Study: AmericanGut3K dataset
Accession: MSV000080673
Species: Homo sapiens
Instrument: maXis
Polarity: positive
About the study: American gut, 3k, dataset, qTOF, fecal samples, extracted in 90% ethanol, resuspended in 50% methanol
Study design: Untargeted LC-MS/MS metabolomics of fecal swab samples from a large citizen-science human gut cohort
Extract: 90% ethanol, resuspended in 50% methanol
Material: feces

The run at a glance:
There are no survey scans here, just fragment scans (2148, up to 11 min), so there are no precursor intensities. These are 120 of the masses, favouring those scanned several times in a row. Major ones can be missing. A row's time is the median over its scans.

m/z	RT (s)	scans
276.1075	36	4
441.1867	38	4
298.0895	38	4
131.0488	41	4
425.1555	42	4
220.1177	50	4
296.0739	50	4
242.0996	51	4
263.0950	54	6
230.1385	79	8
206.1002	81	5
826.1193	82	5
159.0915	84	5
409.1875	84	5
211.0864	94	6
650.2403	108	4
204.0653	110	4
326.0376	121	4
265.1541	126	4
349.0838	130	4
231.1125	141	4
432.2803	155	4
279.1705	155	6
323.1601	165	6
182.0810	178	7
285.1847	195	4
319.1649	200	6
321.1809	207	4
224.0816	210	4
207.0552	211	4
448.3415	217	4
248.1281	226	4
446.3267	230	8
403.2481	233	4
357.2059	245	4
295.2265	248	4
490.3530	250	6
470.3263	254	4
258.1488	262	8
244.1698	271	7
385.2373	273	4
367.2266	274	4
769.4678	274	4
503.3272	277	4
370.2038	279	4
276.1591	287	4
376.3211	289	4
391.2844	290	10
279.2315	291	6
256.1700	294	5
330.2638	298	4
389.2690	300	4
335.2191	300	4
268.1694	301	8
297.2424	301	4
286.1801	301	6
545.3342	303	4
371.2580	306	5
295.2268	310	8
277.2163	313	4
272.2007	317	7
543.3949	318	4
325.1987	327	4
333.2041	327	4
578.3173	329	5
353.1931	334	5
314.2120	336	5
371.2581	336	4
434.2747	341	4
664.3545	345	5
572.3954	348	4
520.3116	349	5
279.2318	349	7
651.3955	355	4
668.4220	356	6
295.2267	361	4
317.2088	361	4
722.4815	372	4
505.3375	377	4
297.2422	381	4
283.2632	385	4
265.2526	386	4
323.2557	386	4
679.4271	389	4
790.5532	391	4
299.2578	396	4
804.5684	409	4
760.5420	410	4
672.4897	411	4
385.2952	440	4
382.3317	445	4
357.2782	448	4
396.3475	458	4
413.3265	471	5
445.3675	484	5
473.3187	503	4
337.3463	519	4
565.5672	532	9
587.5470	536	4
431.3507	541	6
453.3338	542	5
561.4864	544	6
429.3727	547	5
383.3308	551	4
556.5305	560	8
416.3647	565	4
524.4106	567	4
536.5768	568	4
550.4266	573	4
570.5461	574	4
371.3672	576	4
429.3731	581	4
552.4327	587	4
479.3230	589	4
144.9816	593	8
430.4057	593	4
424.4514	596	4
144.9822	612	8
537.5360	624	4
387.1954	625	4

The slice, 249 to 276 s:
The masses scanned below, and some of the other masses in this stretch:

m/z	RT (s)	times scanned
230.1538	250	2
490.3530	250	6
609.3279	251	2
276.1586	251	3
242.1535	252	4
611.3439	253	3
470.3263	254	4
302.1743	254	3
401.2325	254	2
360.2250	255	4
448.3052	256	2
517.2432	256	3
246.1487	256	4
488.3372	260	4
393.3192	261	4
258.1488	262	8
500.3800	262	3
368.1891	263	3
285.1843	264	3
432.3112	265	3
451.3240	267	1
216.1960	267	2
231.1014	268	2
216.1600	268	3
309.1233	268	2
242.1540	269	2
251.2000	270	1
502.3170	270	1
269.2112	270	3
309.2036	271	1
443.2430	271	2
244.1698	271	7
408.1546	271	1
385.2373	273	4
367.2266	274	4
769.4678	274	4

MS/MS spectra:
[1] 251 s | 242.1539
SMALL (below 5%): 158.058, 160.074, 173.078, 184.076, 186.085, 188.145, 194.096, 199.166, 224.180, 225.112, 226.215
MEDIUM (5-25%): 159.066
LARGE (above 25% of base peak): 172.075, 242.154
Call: Composition C16H20NO+; not identified further. A better scan would help confirm this.
Assigned peaks:
242.154: precursor
194.096: C14H12N+
184.076: C12H10NO+ (loss of C4H10)
172.075: C11H10NO+ (loss of C5H10)

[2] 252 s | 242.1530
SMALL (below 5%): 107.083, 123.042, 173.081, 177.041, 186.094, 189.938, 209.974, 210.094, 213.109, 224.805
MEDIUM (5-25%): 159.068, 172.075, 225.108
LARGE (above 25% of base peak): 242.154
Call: Best ion formula, uncertain: C16H20NO+.
Assigned peaks:
242.154: precursor
172.075: C11H10NO+ (loss of C5H10)
159.068: C10H9NO+•

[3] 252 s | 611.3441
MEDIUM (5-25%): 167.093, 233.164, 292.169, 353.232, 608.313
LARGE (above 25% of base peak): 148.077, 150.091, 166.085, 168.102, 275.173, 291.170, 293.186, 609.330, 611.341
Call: Likely formula C33H46N4O7 ([M+H]+, ion C33H47N4O7+).
Assigned peaks:
611.341: precursor
293.186: C16H25N2O3+
292.169: C20H22NO+
291.170: C16H23N2O3+
233.164: C14H21N2O+
168.102: C9H14NO2+
167.093: C7H11N4O+
166.085: C9H12NO2+
150.091: C9H12NO+

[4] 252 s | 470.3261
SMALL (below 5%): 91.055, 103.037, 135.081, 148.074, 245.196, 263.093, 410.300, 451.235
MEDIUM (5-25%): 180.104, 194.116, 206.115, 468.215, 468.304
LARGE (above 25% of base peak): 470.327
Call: Best ion formula, uncertain: C29H44NO4+. A better scan would help confirm this.

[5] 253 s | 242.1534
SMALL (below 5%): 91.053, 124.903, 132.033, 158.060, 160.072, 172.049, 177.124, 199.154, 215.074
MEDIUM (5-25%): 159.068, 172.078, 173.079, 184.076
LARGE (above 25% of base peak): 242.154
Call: Composition C16H20NO+; not identified further.

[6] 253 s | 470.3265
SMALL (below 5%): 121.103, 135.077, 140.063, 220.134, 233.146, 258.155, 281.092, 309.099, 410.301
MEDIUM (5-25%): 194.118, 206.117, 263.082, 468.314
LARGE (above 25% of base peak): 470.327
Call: Best ion formula, uncertain: C29H44NO4+.

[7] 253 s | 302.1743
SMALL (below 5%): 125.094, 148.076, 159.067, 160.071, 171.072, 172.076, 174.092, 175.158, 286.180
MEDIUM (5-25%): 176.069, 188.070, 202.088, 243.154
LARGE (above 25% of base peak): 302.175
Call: Best ion formula, uncertain: C18H24NO3+.

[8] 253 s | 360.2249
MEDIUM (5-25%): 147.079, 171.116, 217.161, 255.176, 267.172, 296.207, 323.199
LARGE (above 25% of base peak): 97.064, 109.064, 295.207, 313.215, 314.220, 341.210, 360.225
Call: By mass alone: 97.064 C6H9O+.

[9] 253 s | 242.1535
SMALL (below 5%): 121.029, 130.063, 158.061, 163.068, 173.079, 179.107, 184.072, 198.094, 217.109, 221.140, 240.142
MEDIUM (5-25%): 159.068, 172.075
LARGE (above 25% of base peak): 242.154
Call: Composition C16H20NO+; not identified further. A better scan would help confirm this.
Assigned peaks:
242.154: precursor
172.075: C11H10NO+ (loss of C5H10)
159.068: C10H9NO+•

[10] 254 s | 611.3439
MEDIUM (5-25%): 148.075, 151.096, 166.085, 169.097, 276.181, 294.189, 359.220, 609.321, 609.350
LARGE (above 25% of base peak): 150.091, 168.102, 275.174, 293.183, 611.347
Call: By mass alone: 169.097 C8H13N2O2+, 150.091 C9H12NO+.

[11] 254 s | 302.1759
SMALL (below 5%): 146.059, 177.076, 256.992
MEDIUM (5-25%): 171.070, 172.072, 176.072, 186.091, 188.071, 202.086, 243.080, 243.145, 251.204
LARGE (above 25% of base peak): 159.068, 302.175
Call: Best ion formula, uncertain: C18H24NO3+. A better scan would help confirm this.

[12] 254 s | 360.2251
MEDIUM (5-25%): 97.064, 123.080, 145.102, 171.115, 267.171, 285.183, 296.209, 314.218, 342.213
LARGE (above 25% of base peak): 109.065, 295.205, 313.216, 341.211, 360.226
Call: By mass alone: 123.080 C8H11O+, 109.065 C7H9O+, 97.064 C6H9O+.

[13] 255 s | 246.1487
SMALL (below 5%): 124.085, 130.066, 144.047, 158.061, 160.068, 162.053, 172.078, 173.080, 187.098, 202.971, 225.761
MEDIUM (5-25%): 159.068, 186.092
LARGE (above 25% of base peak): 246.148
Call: Composition C15H20NO2+; not identified further. A better scan would help confirm this.
Assigned peaks:
246.148: precursor
186.092: C12H12NO+ (loss of C3H8O)
159.068: C10H9NO+•
158.061: C10H8NO+ (loss of C5H12O)
Possible structures for C15H19NO2 [M+H]+ (probability):
0.11 2-(4-ethoxybutyl)-1H-quinolin-4-one, CCOCCCCc1cc(=O)c2ccccc2[nH]1
0.89 not listed

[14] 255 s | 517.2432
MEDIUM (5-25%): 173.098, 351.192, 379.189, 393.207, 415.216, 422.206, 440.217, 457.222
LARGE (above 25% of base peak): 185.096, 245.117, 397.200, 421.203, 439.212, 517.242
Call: Best ion formula, uncertain: C28H37O9+.

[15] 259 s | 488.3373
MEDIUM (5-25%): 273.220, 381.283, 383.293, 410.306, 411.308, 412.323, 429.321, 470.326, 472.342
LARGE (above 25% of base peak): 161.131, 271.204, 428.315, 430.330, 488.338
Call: Likely formula C29H45NO5 ([M+H]+, ion C29H46NO5+). Class: Steroids and steroid derivatives.
Assigned peaks:
488.338: precursor
470.326: C29H44NO4+ (loss of H2O)
430.330: C27H44NO3+ (loss of C2H2O2)
428.315: C27H42NO3+ (loss of C2H4O2)
411.308: C24H43O5+ (loss of C5H3N)
383.293: C26H39O2+ (loss of C3H7NO3)
273.220: C19H29O+
271.204: C19H27O+
Possible structures for C29H45NO5 [M+H]+ (probability):
0.17 CC(=O)OC1CCC2(C)C(CCC3C2CCC2(C)C3CC3OC4(OCC(C)CC4=NO)C(C)C32)C1
0.05 CC(=O)OC1CCC2(C)C(CCC3C2CCC2(C)C3CC3OC4(CC(C)CO4)C(=NO)C(C)C32)C1
0.78 not listed

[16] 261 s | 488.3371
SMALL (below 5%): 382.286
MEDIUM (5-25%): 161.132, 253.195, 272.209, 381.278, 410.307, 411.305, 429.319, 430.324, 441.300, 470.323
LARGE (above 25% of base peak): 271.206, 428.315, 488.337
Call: Likely formula C29H45NO5 ([M+H]+, ion C29H46NO5+). Class: Steroids and steroid derivatives.
Assigned peaks:
488.337: precursor
441.300: C28H41O4+ (loss of CH5NO)
428.315: C27H42NO3+ (loss of C2H4O2)
381.278: C26H37O2+ (loss of C3H9NO3)
271.206: C19H27O+
253.195: C19H25+
161.132: C12H17+

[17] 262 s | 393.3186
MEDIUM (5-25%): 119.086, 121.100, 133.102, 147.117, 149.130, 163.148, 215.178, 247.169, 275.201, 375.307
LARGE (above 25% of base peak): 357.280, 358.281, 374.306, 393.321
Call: By mass alone: 163.148 C12H19+, 121.100 C9H13+.

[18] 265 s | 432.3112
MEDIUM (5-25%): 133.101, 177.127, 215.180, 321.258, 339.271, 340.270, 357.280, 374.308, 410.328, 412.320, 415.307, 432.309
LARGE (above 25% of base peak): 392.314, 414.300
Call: Composition C26H42NO4+; not identified further.
Assigned peaks:
432.309: precursor
415.307: C26H41NO3+•
414.300: C26H40NO3+ (loss of H2O)
357.280: C24H37O2+ (loss of C2H5NO2)
321.258: C24H33+
177.127: C12H17O+
133.101: C10H13+

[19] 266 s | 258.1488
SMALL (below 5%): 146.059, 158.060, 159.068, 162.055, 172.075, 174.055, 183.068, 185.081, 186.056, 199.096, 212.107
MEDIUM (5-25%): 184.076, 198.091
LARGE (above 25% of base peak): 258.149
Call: Level 4: C16H20NO2+.
Assigned peaks:
258.149: precursor
212.107: C14H14NO+ (loss of C2H6O)
198.091: C13H12NO+ (loss of C3H8O)
184.076: C12H10NO+ (loss of C4H10O)
183.068: C12H9NO+•
174.055: C10H8NO2+ (loss of C6H12)
172.075: C11H10NO+ (loss of C5H10O)
162.055: C9H8NO2+ (loss of C7H12)
159.068: C10H9NO+•
158.060: C10H8NO+ (loss of C6H12O)
146.059: C9H8NO+ (loss of C7H12O)

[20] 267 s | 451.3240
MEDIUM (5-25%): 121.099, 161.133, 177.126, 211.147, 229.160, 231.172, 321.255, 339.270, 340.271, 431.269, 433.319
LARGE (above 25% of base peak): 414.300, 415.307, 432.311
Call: Unknown.

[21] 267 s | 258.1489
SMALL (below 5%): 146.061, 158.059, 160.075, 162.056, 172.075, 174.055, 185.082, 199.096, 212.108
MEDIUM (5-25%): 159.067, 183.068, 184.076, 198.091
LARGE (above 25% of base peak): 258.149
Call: Precursor ion composition C16H20NO2+; no structure assigned.
Assigned peaks:
258.149: precursor
198.091: C13H12NO+ (loss of C3H8O)
184.076: C12H10NO+ (loss of C4H10O)
183.068: C12H9NO+•
174.055: C10H8NO2+ (loss of C6H12)
172.075: C11H10NO+ (loss of C5H10O)
160.075: C10H10NO+ (loss of C6H10O)
159.067: C10H9NO+•
158.059: C10H8NO+ (loss of C6H12O)

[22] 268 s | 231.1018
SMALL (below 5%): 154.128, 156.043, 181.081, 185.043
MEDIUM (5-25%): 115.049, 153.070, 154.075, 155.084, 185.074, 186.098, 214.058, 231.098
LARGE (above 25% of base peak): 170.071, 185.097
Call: Best ion formula, uncertain: C14H15O3+. A better scan would help confirm this.

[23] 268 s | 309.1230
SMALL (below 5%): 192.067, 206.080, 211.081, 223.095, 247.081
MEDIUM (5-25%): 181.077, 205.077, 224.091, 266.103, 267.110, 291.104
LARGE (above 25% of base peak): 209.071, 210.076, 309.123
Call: Best ion formula, uncertain: C18H17N2O3+. The call may need more than this one scan.
Assigned peaks:
309.123: precursor
209.071: C13H9N2O+ (loss of C5H8O2)
Possible structures for C18H16N2O3 [M+H]+ (probability):
0.10 O=C(O)C(Cc1ccccc1)N=Cc1c(O)[nH]c2ccccc12 (in silico)
0.90 not listed

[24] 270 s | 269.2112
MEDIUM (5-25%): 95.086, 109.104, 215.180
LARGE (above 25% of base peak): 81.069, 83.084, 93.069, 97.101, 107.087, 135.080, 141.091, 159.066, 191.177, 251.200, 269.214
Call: Composition C16H29O3+; not identified further.
Assigned peaks:
269.214: precursor
251.200: C16H27O2+ (loss of H2O)
141.091: C8H13O2+ (loss of C8H16O)
135.080: C9H11O+
97.101: C7H13+ (loss of C9H16O3)
95.086: C7H11+ (loss of C9H18O3)
93.069: C7H9+ (loss of C9H20O3)
81.069: C6H9+ (loss of C10H20O3)

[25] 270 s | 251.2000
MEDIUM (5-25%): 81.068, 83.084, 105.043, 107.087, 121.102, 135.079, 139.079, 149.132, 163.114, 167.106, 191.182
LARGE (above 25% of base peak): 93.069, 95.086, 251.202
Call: By mass alone: 149.132 C11H17+, 95.086 C7H11+.

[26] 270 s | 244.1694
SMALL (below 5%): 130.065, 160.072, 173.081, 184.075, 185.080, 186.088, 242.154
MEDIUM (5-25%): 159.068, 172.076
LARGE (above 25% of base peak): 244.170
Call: HHQ, CCCCCCCc1cc(=O)c2ccccc2[nH]1; C16H21NO, [M+H]+. No standard was run. Class: Quinolines and derivatives.
Assigned peaks:
244.170: precursor
172.076: C11H10NO+ (*CCc1cc(=O)c2ccccc2[nH]1)
159.068: C10H9NO+•
130.065: C9H8N+ (loss of C7H14O)
Possible structures for C16H21NO [M+H]+ (probability):
0.99 HHQ, CCCCCCCc1cc(=O)c2ccccc2[nH]1
0.01 not listed

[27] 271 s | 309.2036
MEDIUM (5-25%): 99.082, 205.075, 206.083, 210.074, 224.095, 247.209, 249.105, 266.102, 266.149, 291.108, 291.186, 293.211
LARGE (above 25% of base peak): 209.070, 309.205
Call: Best ion formula, uncertain: C16H30NaO4+. Another ion of the same compound would help confirm this. Much of the strong signal is not assigned to this ion.

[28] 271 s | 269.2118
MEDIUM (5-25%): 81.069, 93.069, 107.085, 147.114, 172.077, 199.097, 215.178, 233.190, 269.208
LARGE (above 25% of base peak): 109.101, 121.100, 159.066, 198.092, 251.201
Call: Best ion formula, uncertain: C16H29O3+. A better scan would help confirm this.

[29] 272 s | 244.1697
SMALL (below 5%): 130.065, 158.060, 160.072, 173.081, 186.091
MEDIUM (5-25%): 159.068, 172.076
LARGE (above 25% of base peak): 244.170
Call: HHQ, CCCCCCCc1cc(=O)c2ccccc2[nH]1; C16H21NO, [M+H]+. No standard was run. Class: Quinolines and derivatives.
Assigned peaks:
244.170: precursor
172.076: C11H10NO+ (*CCc1cc(=O)c2ccccc2[nH]1)
159.068: C10H9NO+•
130.065: C9H8N+ (loss of C7H14O)
Possible structures for C16H21NO [M+H]+ (probability):
1.00 HHQ, CCCCCCCc1cc(=O)c2ccccc2[nH]1
0.00 not listed

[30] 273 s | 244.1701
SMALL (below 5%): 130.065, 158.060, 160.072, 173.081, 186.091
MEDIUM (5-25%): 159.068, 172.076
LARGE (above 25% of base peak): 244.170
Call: HHQ, CCCCCCCc1cc(=O)c2ccccc2[nH]1; C16H21NO, [M+H]+. No standard was run. Class: Quinolines and derivatives.
Assigned peaks:
244.170: precursor
172.076: C11H10NO+ (*CCc1cc(=O)c2ccccc2[nH]1)
159.068: C10H9NO+•
130.065: C9H8N+ (loss of C7H14O)
Possible structures for C16H21NO [M+H]+ (probability):
1.00 HHQ, CCCCCCCc1cc(=O)c2ccccc2[nH]1
0.00 not listed

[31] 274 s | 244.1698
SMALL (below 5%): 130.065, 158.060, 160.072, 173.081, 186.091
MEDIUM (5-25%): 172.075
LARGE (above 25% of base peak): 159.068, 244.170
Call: HHQ, CCCCCCCc1cc(=O)c2ccccc2[nH]1; C16H21NO, [M+H]+. No standard was run. Class: Quinolines and derivatives.
Assigned peaks:
244.170: precursor
172.075: C11H10NO+ (*CCc1cc(=O)c2ccccc2[nH]1)
159.068: C10H9NO+•
130.065: C9H8N+ (loss of C7H14O)
Possible structures for C16H21NO [M+H]+ (probability):
1.00 HHQ, CCCCCCCc1cc(=O)c2ccccc2[nH]1
0.00 not listed

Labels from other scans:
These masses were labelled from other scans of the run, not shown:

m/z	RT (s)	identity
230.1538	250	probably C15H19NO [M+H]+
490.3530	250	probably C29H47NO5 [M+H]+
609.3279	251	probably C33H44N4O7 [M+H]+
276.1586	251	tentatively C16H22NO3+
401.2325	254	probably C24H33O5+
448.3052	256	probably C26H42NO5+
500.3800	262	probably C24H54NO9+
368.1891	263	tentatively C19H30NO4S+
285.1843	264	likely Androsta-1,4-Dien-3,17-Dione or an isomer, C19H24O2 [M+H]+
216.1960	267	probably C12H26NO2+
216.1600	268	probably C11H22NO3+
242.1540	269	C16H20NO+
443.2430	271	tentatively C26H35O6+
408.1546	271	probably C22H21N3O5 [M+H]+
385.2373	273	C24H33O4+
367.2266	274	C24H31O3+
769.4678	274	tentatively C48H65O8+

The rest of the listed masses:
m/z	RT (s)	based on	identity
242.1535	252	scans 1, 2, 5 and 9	probably C16H20NO+
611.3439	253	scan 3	probably C33H46N4O7 [M+H]+
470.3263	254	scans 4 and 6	tentatively C29H44NO4+
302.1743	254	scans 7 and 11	tentatively C18H24NO3+
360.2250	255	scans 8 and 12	unlabelled
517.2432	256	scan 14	tentatively C28H37O9+
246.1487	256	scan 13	probably C15H20NO2+
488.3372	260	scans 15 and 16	probably C29H45NO5 [M+H]+
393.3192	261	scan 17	unlabelled
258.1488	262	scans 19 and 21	C16H20NO2+
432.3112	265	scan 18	C26H42NO4+
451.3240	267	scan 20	unlabelled
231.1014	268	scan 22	tentatively C14H15O3+
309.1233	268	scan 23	tentatively C18H17N2O3+
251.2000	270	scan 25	unlabelled
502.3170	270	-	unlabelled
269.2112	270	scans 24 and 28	C16H29O3+
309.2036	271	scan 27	tentatively C16H30NaO4+ (the spectrum may be mixed)
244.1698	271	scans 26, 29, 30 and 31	HHQ, C16H21NO [M+H]+